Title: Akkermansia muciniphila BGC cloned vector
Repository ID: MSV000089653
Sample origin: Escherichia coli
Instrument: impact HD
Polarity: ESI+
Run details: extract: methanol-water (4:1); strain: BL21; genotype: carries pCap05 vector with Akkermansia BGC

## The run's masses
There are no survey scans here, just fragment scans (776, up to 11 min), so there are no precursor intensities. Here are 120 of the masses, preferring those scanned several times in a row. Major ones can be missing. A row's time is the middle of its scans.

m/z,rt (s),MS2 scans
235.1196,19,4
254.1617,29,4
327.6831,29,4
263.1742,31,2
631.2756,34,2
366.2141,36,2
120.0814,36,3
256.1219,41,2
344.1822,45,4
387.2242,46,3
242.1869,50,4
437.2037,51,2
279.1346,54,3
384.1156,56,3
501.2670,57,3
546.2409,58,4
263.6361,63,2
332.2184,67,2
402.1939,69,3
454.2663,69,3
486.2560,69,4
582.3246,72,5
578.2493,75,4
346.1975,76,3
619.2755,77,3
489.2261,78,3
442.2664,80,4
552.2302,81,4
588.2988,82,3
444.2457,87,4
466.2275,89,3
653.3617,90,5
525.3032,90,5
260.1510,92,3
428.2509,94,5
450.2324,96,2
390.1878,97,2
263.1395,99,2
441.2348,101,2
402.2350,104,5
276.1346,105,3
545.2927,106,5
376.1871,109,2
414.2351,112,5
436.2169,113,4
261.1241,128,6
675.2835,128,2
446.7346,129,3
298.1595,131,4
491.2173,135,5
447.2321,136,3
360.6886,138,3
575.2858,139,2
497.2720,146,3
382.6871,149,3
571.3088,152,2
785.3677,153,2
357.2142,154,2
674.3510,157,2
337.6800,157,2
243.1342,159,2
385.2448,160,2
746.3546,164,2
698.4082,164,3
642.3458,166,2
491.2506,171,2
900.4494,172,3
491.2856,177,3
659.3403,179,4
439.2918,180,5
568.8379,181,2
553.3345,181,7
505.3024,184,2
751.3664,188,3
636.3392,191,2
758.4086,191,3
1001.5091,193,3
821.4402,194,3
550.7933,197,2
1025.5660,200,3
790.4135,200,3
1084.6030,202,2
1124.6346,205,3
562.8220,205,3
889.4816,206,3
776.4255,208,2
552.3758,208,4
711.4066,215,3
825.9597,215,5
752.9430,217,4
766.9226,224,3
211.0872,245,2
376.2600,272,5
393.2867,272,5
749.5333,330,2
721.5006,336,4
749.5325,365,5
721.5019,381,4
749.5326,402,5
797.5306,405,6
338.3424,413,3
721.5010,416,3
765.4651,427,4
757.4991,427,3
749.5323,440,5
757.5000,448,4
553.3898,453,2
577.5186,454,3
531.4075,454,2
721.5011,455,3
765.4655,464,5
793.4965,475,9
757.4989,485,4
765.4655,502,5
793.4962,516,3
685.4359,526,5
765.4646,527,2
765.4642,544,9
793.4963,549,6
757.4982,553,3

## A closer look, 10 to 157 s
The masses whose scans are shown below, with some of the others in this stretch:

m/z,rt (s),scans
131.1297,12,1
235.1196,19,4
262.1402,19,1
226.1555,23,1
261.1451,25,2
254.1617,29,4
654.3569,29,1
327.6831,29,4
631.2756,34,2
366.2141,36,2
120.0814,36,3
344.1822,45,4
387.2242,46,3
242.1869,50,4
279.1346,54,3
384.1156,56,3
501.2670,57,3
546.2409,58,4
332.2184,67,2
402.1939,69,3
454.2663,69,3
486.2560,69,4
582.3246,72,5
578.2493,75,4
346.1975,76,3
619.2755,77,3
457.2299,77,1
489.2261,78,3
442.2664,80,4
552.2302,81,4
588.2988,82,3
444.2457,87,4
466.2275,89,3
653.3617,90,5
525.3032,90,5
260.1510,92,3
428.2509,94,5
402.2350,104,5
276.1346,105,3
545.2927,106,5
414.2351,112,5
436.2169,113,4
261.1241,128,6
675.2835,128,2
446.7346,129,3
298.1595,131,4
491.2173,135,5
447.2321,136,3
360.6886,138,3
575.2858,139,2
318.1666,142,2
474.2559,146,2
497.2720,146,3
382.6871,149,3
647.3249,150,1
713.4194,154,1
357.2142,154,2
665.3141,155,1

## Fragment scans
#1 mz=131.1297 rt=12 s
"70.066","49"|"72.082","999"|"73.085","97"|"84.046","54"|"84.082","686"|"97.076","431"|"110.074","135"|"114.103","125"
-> Tentatively Agmatine, N=C(N)NCCCCN or a related isomer (C5H14N4, [M+H]+).

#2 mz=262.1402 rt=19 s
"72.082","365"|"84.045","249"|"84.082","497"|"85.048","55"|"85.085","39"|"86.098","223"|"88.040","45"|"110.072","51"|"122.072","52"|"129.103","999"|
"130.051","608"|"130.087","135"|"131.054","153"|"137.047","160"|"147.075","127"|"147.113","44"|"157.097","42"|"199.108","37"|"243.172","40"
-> Likely formula C10H19N3O5 ([M+H]+, ion C10H20N3O5+). Confidence 0.98.
Fragment ions: 72.082 C4H10N+ (loss of C6H10N2O5) | 84.045 C4H6NO+ (loss of C6H14N2O4) | 84.082 C5H10N+ (loss of C5H10N2O5) | 88.040 C3H6NO2+ (loss of C7H14N2O3) | 110.072 C5H8N3+ (loss of C5H12O5) | 122.072 C6H8N3+ | 129.103 C6H13N2O+ (loss of C4H7NO4) | 130.051 C5H8NO3+ (loss of C5H12N2O2) | 130.087 C6H12NO2+ (loss of C4H8N2O3) | 147.113 C6H15N2O2+ (loss of C4H5NO3) | 157.097 C7H13N2O2+ (loss of C3H7NO3)

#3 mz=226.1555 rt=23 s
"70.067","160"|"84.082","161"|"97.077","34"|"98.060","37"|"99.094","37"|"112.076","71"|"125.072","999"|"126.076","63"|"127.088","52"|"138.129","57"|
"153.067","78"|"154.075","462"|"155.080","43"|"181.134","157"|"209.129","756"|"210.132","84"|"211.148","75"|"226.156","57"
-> Likely formula C11H19N3O2 ([M+H]+, ion C11H20N3O2+). Confidence 0.88. Likely class: Carboxylic acids and derivatives.
Fragment ions: 112.076 C6H10NO+ (loss of C5H10N2O) | 125.072 C6H9N2O+ (loss of C5H11NO) | 127.088 C6H11N2O+ (loss of C5H9NO) | 138.129 C9H16N+ (loss of C2H4N2O2) | 153.067 C7H9N2O2+ (loss of C4H11N) | 154.075 C7H10N2O2+• | 181.134 C10H17N2O+ (loss of CH3NO) | 209.129 C11H17N2O2+ (loss of NH3) | 226.156 precursor
Ranked candidates for C11H19N3O2 [M+H]+: 0.39 NCCCCC1NC(=O)C2CCCN2C1=O | 0.61 not listed

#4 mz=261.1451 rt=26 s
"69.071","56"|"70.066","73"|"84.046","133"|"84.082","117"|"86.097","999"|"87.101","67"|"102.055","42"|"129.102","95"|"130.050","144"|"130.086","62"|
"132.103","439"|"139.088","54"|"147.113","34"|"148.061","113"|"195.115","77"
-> Level 3: C11H20N2O5 | [M+H]+ | Leu-Glu or isomer | CC(C)CC(N)C(=O)NC(CCC(=O)O)C(=O)O. (Organic acids and derivatives > Carboxylic acids and derivatives).
Fragment ions: 69.071 C5H9+ (loss of C6H12N2O5) | 70.066 C4H8N+ (loss of C7H13NO5) | 86.097 C5H12N+ (loss of C6H9NO5) | 102.055 C4H8NO2+ (loss of C7H13NO3) | 130.050 C5H8NO3+ (loss of C6H13NO2) | 130.086 C6H12NO2+ (loss of C5H9NO3) | 147.113 C6H15N2O2+ (loss of C5H6O3) | 148.061 C5H10NO4+ (loss of C6H11NO)

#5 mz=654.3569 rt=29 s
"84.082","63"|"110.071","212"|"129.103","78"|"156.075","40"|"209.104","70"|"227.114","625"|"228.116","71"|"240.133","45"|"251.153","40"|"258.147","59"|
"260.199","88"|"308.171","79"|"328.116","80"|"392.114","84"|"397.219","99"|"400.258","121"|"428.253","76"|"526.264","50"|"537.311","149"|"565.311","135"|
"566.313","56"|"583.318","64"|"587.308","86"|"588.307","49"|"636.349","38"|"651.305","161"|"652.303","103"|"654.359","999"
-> Likely formula C28H47N9O9 ([M+H]+, ion C28H48N9O9+). Confidence 0.95. Likely class: Polypeptides.
Fragment ions: 110.071 C5H8N3+ | 129.103 C6H13N2O+ | 260.199 C12H26N3O3+ | 308.171 C13H26NO7+ | 392.114 C19H20O9+• | 397.219 C16H33N2O9+ | 526.264 C22H36N7O8+ (loss of C6H12N2O) | 565.311 C25H41N8O7+ (loss of C3H7NO2) | 636.349 C28H46N9O8+ (loss of H2O) | 654.359 precursor

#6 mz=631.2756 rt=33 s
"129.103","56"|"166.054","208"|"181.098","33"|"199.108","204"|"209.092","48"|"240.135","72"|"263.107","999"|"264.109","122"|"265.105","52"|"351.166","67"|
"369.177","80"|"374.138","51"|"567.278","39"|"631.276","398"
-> Likely formula C26H42N6O10S ([M+H]+, ion C26H43N6O10S+). Confidence 0.93. Likely class: Polypeptides.
Fragment ions: 129.103 C6H13N2O+ | 166.054 C5H12NO3S+ | 199.108 C9H15N2O3+ | 209.092 C10H13N2O3+ | 240.135 C11H18N3O3+ | 351.166 C15H27O9+ | 631.276 precursor
Ranked candidates for C26H42N6O10S [M+H]+: 0.23 CS(=O)CCC(NC(=O)C1CCCN1C(=O)C(CCC(=O)O)NC(=O)C(CCCCN)NC(=O)C1CCC(=O)N1)C(=O)O (in silico) | 0.77 not listed

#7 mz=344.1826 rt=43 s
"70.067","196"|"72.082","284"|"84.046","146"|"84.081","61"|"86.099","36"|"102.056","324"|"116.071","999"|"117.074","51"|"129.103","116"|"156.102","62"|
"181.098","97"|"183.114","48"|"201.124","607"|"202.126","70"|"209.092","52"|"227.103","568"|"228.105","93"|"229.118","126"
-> Tentatively Glu-Val-Pro, CC(C)C(NC(=O)C(N)CCC(=O)O)C(=O)N1CCCC1C(=O)O or a related isomer (C15H25N3O6, [M+H]+). Confidence 0.56. Likely class: Carboxylic acids and derivatives.
Fragment ions: 72.082 C4H10N+ | 84.046 C4H6NO+ | 84.081 C5H10N+ | 102.056 C4H8NO2+ | 116.071 C5H10NO2+ | 129.103 C6H13N2O+ | 156.102 C8H14NO2+ (loss of C7H12N2O4) | 181.098 C9H13N2O2+ (loss of C6H13NO4) | 183.114 C9H15N2O2+ (loss of C6H11NO4) | 201.124 C9H17N2O3+ (loss of C6H9NO3) | 227.103 C10H15N2O4+ (loss of C5H11NO2)

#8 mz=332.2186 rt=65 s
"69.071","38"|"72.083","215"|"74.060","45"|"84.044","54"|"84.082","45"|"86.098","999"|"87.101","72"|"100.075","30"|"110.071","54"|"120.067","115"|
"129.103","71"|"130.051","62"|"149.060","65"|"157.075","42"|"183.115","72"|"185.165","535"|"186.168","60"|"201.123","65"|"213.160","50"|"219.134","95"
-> Likely formula C15H29N3O5 ([M+H]+, ion C15H30N3O5+). This scan alone may not settle the call. Confidence 0.76.
Fragment ions: 74.060 C3H8NO+ | 84.044 C4H6NO+ | 84.082 C5H10N+ | 86.098 C5H12N+ | 129.103 C6H13N2O+ | 130.051 C5H8NO3+ | 149.060 C9H9O2+ | 185.165 C10H21N2O+ (loss of C5H9NO4) | 213.160 C11H21N2O2+ (loss of C4H9NO3) | 219.134 C9H19N2O4+ (loss of C6H11NO)
Ranked candidates for C15H29N3O5 [M+H]+: 0.15 Leu-Val-Thr, CC(C)CC(N)C(=O)NC(C(=O)NC(C(=O)O)C(C)O)C(C)C | 0.11 Leu-Thr-Val, CC(C)CC(N)C(=O)NC(C(=O)NC(C(=O)O)C(C)C)C(C)O | 0.06 Ile-Ser-Ile, CCC(C)C(N)C(=O)NC(CO)C(=O)NC(C(=O)O)C(C)CC | 0.68 not listed

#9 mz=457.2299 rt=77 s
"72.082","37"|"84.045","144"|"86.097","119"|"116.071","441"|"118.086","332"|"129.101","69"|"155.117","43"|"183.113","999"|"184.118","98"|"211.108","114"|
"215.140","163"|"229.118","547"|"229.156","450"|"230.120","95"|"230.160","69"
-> Ion formula probably C20H33N4O8+. Confidence 0.58.
Fragment ions: 84.045 C4H6NO+ | 86.097 C5H12N+ | 116.071 C5H10NO2+ | 118.086 C5H12NO2+ | 183.113 C9H15N2O2+ | 211.108 C10H15N2O3+ | 215.140 C10H19N2O3+ | 229.118 C10H17N2O4+ | 229.156 C11H21N2O3+

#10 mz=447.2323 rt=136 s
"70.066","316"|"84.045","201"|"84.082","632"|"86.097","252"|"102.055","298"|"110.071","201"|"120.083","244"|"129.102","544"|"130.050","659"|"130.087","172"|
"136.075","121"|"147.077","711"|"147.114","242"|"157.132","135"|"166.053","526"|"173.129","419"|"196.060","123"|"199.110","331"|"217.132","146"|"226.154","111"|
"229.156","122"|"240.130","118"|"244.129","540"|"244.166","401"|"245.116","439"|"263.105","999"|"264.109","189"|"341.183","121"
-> Low-mass fragments fit 147.077 C5H11N2O3+, 130.087 C6H12NO2+, 110.071 C5H8N3+, 102.055 C4H8NO2+, 86.097 C5H12N+, 84.045 C4H6NO+, 70.066 C4H8N+. Ranked ion formulas (unconfirmed): C19H32N6NaO5+ 0.27.

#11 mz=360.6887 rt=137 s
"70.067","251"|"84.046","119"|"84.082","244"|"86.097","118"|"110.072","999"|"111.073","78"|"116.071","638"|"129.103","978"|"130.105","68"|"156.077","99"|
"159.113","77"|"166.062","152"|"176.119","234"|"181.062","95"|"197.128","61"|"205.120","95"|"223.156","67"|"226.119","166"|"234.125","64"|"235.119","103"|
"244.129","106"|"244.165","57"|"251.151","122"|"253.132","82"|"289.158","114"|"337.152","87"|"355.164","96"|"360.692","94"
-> Low-mass fragments fit 129.103 C6H13N2O+, 116.071 C5H10NO2+, 110.072 C5H8N3+, 86.097 C5H12N+.

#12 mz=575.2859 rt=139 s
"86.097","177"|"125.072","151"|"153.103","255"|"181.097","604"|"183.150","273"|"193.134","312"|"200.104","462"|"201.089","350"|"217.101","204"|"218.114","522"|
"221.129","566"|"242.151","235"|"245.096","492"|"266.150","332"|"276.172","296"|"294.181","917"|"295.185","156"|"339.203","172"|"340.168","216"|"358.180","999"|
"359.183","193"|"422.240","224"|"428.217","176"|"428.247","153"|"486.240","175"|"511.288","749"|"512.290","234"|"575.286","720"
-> Likely formula C27H38N6O8 ([M+H]+, ion C27H39N6O8+). Confidence 0.80. Likely class: Polypeptides. This scan alone may not settle the call.
Fragment ions: 86.097 C5H12N+ | 125.072 C6H9N2O+ | 153.103 C8H13N2O+ | 181.097 C9H13N2O2+ | 183.150 C10H19N2O+ | 200.104 C8H14N3O3+ | 217.101 C17H13+ | 218.114 C8H16N3O4+ | 221.129 C12H17N2O2+ | 242.151 C11H20N3O3+ | 266.150 C13H20N3O3+ | 276.172 C15H22N3O2+ | 358.180 C21H26O5+• | 428.217 C18H30N5O7+ (loss of C9H9NO) | 428.247 C26H30N5O+ | 575.286 precursor
Ranked candidates for C27H38N6O8 [M+H]+: 0.40 NC(=O)CCC(NC(=O)C1CCCN1C(=O)C1CCCN1C(=O)C(N)Cc1ccccc1)C(=O)NC(CO)C(=O)O | 0.60 not listed

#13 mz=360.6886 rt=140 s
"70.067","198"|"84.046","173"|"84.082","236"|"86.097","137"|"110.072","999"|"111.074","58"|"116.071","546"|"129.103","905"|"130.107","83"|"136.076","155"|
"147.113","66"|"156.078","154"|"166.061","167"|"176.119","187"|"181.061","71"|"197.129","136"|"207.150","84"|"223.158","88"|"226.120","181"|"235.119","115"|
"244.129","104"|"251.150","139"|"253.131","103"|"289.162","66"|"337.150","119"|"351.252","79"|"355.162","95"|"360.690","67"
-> Low-mass fragments fit 129.103 C6H13N2O+, 116.071 C5H10NO2+, 110.072 C5H8N3+, 86.097 C5H12N+, 84.082 C5H10N+, 84.046 C4H6NO+.

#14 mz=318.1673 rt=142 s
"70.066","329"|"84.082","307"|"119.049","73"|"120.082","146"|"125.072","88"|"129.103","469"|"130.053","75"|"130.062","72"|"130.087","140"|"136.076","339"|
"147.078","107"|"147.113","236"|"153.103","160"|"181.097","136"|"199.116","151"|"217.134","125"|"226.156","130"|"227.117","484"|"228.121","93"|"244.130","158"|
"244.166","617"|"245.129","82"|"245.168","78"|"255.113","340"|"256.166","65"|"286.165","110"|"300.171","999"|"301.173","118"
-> Likely formula C13H23N3O6 ([M+H]+, ion C13H24N3O6+). This scan alone may not settle the call. Confidence 0.74.
Fragment ions: 70.066 C4H8N+ | 84.082 C5H10N+ | 120.082 C8H10N+ (loss of C5H14N2O6) | 125.072 C6H9N2O+ (loss of C7H15NO5) | 129.103 C6H13N2O+ (loss of C7H11NO5) | 130.062 C4H8N3O2+ (loss of C9H16O4) | 130.087 C6H12NO2+ (loss of C7H12N2O4) | 136.076 C8H10NO+ (loss of C5H14N2O5) | 147.078 C5H11N2O3+ (loss of C8H13NO3) | 147.113 C6H15N2O2+ (loss of C7H9NO4) | 153.103 C8H13N2O+ (loss of C5H11NO5) | 181.097 C9H13N2O2+ (loss of C4H11NO4) | 226.156 C11H20N3O2+ (loss of C2H4O4) | 227.117 C11H17NO4+• | 244.130 C10H18N3O4+ (loss of C3H6O2) | 244.166 C11H22N3O3+ (loss of C2H2O3) | 256.166 C12H22N3O3+ (loss of CH2O3)

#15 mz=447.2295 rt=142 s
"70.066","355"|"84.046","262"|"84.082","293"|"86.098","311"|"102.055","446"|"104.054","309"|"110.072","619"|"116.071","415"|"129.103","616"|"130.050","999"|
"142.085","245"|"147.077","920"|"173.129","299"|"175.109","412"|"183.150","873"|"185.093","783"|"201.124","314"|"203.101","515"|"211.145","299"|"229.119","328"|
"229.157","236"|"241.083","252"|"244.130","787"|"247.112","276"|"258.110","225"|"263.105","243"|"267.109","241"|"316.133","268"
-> Low-mass fragments fit 147.077 C5H11N2O3+, 130.050 C5H8NO3+, 116.071 C5H10NO2+, 110.072 C5H8N3+, 102.055 C4H8NO2+.

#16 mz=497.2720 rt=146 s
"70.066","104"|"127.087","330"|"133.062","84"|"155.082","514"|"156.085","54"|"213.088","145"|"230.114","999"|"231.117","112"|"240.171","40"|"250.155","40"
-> Tentatively CCC(C)C(NC(=O)C1CCCN1C(=O)CN)C(=O)N1CCCC1C(=O)NC(CC(N)=O)C(=O)O or a related isomer (C22H36N6O7, [M+H]+). Confidence 0.52. Likely class: Polypeptides.
Fragment ions: 70.066 C4H8N+ | 127.087 C6H11N2O+ | 133.062 C4H9N2O3+ | 155.082 C7H11N2O2+ | 213.088 C9H13N2O4+ | 230.114 C9H16N3O4+ | 240.171 C12H22N3O2+

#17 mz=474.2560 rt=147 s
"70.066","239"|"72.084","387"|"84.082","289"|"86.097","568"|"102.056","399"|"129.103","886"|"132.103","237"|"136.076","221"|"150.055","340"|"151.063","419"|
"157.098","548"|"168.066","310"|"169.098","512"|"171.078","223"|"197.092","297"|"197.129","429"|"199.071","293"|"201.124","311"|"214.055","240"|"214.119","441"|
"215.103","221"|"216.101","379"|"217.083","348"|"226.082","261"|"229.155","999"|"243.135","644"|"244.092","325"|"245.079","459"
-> Ion formula probably C20H36N5O8+. Confidence 0.70.
Fragment ions: 70.066 C4H8N+ | 86.097 C5H12N+ | 102.056 C4H8NO2+ | 129.103 C6H13N2O+ | 132.103 C6H14NO2+ | 136.076 C8H10NO+ | 150.055 C8H8NO2+ | 151.063 C8H9NO2+• | 157.098 C7H13N2O2+ | 168.066 C8H10NO3+ | 169.098 C8H13N2O2+ | 171.078 C7H11N2O3+ | 197.092 C7H11N5O2+• | 197.129 C10H17N2O2+ | 199.071 C6H9N5O3+• | 201.124 C9H17N2O3+ | 214.119 C9H16N3O3+ | 215.103 C9H15N2O4+ | 217.083 C8H13N2O5+ | 229.155 C11H21N2O3+ | 243.135 C11H19N2O4+ | 245.079 C9H13N2O6+

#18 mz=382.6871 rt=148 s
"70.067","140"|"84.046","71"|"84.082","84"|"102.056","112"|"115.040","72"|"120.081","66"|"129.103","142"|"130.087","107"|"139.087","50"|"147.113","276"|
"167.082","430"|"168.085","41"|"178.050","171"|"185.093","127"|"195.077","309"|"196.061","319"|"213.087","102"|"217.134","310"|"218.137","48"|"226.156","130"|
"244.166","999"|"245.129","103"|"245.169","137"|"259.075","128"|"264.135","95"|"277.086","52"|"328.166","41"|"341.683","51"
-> Low-mass fragments fit 147.113 C6H15N2O2+, 130.087 C6H12NO2+, 129.103 C6H13N2O+, 120.081 C8H10N+, 115.040 C5H7O3+, 102.056 C4H8NO2+, 84.082 C5H10N+, 84.046 C4H6NO+.

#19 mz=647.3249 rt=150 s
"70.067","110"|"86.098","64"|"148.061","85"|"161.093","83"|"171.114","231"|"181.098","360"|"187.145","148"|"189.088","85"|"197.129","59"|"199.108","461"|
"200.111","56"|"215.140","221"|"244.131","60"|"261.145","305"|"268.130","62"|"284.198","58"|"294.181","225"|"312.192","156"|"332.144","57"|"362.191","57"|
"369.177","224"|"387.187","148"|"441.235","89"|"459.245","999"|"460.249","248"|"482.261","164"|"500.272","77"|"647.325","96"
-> Likely formula C27H46N6O12 ([M+H]+, ion C27H47N6O12+). Confidence 0.95.
Fragment ions: 86.098 C5H12N+ | 148.061 C5H10NO4+ | 161.093 C6H13N2O3+ | 171.114 C8H15N2O2+ | 181.098 C9H13N2O2+ | 187.145 C9H19N2O2+ | 189.088 C7H13N2O4+ | 197.129 C10H17N2O2+ | 199.108 C9H15N2O3+ | 215.140 C10H19N2O3+ | 244.131 C10H18N3O4+ | 261.145 C11H21N2O5+ | 268.130 C12H18N3O4+ | 284.198 C14H26N3O3+ | 312.192 C15H26N3O4+ | 362.191 C10H28N5O9+ | 369.177 C15H29O10+ | 387.187 C15H31O11+ | 482.261 C21H40NO11+ (loss of C6H7N5O) | 647.325 precursor

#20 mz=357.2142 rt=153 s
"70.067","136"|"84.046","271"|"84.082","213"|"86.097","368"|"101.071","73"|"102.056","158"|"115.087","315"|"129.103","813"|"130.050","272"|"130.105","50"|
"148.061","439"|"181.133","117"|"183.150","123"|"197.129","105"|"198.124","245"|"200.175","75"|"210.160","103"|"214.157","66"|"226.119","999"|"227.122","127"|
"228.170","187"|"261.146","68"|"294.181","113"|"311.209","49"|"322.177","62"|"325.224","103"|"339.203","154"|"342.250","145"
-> Likely formula C16H28N4O5 ([M+H]+, ion C16H29N4O5+). Confidence 0.90.
Fragment ions: 84.046 C4H6NO+ | 86.097 C5H12N+ | 101.071 C4H9N2O+ | 102.056 C4H8NO2+ | 115.087 C5H11N2O+ | 129.103 C6H13N2O+ | 130.050 C5H8NO3+ | 148.061 C5H10NO4+ | 181.133 C10H17N2O+ (loss of C6H12N2O4) | 183.150 C10H19N2O+ (loss of C6H10N2O4) | 197.129 C10H17N2O2+ (loss of C6H12N2O3) | 198.124 C9H16N3O2+ (loss of C7H13NO3) | 214.157 C10H20N3O2+ (loss of C6H9NO3) | 226.119 C10H16N3O3+ (loss of C6H13NO2) | 261.146 C11H21N2O5+ (loss of C5H8N2) | 294.181 C15H24N3O3+ (loss of CH5NO2) | 311.209 C15H27N4O3+ (loss of CH2O2) | 322.177 C16H24N3O4+ (loss of H2O + NH3) | 339.203 C16H27N4O4+ (loss of H2O)
Ranked candidates for C16H28N4O5 [M+H]+: 0.17 Pro-Gln-Ile, CCC(C)C(NC(=O)C(CCC(N)=O)NC(=O)C1CCCN1)C(=O)O | 0.83 not listed

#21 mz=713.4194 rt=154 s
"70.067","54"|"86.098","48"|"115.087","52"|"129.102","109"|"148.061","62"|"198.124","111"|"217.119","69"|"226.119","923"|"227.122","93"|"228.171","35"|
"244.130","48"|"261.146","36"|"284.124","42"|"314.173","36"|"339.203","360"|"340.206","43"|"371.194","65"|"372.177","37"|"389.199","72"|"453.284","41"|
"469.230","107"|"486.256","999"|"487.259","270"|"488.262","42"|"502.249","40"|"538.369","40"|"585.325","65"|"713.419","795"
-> Elutes with scan 20, and the two masses fit one molecule, C16H28N4O5, as [M+H]+ there and [2M+H]+ here. The ion is then C32H57N8O10+.
Fragment ions: 115.087 C5H11N2O+ | 129.102 C6H13N2O+ | 148.061 C5H10NO4+ | 198.124 C9H16N3O2+ | 217.119 C9H17N2O4+ | 226.119 C10H16N3O3+ | 244.130 C10H18N3O4+ | 469.230 C21H33N4O8+ | 585.325 C26H45N6O9+ (loss of C6H12N2O) | 713.419 precursor

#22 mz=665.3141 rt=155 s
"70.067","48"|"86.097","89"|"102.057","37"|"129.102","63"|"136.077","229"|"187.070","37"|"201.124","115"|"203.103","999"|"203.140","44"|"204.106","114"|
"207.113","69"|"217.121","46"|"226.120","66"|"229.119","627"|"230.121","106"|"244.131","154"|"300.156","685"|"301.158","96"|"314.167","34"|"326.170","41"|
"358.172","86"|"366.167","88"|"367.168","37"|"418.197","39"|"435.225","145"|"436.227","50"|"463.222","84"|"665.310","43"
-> Likely formula C30H44N6O11 ([M+H]+, ion C30H45N6O11+). Confidence 0.94. Likely class: Polypeptides.
Fragment ions: 86.097 C5H12N+ | 129.102 C6H13N2O+ | 136.077 C8H10NO+ | 201.124 C9H17N2O3+ | 203.103 C8H15N2O4+ | 203.140 C9H19N2O3+ | 207.113 C11H15N2O2+ | 217.121 C10H13N6+ | 226.120 C10H16N3O3+ | 229.119 C10H17N2O4+ | 244.131 C10H18N3O4+ | 300.156 C13H22N3O5+ | 358.172 C13H28NO10+ | 366.167 C17H24N3O6+ | 665.310 precursor
Ranked candidates for C30H44N6O11 [M+H]+: 0.10 CC(C)CC(N)C(=O)NC(CC(=O)O)C(=O)NC(C)C(=O)NC(Cc1ccc(O)cc1)C(=O)N1CCCC1C(=O)NC(CO)C(=O)O (in silico) | 0.90 not listed

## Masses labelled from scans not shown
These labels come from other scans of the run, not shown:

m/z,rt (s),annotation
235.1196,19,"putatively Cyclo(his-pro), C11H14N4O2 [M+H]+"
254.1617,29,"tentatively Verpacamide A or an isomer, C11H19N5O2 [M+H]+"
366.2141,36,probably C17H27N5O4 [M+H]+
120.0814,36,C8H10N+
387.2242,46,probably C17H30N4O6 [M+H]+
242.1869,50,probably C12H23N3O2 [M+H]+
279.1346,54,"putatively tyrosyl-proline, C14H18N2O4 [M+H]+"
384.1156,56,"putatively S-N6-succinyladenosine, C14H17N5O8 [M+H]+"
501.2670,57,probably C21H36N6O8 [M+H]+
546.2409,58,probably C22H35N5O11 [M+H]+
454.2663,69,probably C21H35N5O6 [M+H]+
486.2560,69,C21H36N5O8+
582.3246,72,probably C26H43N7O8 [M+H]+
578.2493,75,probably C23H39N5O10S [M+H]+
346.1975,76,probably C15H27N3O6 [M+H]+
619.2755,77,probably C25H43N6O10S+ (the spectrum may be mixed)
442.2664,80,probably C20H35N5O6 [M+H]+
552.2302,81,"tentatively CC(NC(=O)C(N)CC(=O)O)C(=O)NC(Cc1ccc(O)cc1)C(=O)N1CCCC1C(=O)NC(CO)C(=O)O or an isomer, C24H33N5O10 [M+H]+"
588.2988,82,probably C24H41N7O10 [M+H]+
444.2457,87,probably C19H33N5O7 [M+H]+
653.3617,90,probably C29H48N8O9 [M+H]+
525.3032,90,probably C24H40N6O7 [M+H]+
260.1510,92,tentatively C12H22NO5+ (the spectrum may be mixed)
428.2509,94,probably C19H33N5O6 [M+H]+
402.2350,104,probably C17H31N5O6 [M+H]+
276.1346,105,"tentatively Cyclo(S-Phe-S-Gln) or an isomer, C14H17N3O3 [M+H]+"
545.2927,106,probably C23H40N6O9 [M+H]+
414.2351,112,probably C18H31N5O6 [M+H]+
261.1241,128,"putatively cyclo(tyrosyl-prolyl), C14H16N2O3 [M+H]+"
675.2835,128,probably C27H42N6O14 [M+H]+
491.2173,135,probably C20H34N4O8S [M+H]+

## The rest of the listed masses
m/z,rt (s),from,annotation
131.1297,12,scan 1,"tentatively Agmatine or an isomer, C5H14N4 [M+H]+"
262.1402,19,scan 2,probably C10H19N3O5 [M+H]+
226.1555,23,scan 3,probably C11H19N3O2 [M+H]+
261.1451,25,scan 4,"tentatively Leu-Glu or an isomer, C11H20N2O5 [M+H]+"
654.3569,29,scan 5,probably C28H47N9O9 [M+H]+
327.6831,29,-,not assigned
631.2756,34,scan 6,probably C26H42N6O10S [M+H]+
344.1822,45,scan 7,"tentatively Glu-Val-Pro or an isomer, C15H25N3O6 [M+H]+"
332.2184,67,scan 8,probably C15H29N3O5 [M+H]+
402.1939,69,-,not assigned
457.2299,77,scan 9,tentatively C20H33N4O8+
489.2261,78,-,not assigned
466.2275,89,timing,probably [M+Na]+ of the molecule that gives 444.2457 (C19H33N5O7)
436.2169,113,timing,probably [M+Na]+ of the molecule that gives 414.2351 (C18H31N5O6)
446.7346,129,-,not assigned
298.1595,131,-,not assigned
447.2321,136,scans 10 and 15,not assigned
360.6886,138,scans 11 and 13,not assigned
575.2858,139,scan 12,probably C27H38N6O8 [M+H]+
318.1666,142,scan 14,probably C13H23N3O6 [M+H]+
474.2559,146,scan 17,tentatively C20H36N5O8+
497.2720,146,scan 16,"tentatively CCC(C)C(NC(=O)C1CCCN1C(=O)CN)C(=O)N1CCCC1C(=O)NC(CC(N)=O)C(=O)O or an isomer, C22H36N6O7 [M+H]+"
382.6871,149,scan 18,not assigned
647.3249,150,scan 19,probably C27H46N6O12 [M+H]+
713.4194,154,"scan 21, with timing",probably [2M+H]+ of the molecule that gives 357.2142 (C16H28N4O5)
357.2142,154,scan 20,probably C16H28N4O5 [M+H]+
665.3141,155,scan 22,probably C30H44N6O11 [M+H]+

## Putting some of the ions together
- At 87 s, 2 masses probably come from one molecule, C19H33N5O7: 444.2457 [M+H]+ and 466.2275 [M+Na]+.
- At 112 s, 2 masses probably come from one molecule, C18H31N5O6: 414.2351 [M+H]+ and 436.2169 [M+Na]+.
- At 154 s, 2 masses probably come from one molecule, C16H28N4O5: 357.2142 [M+H]+ and 713.4194 [2M+H]+.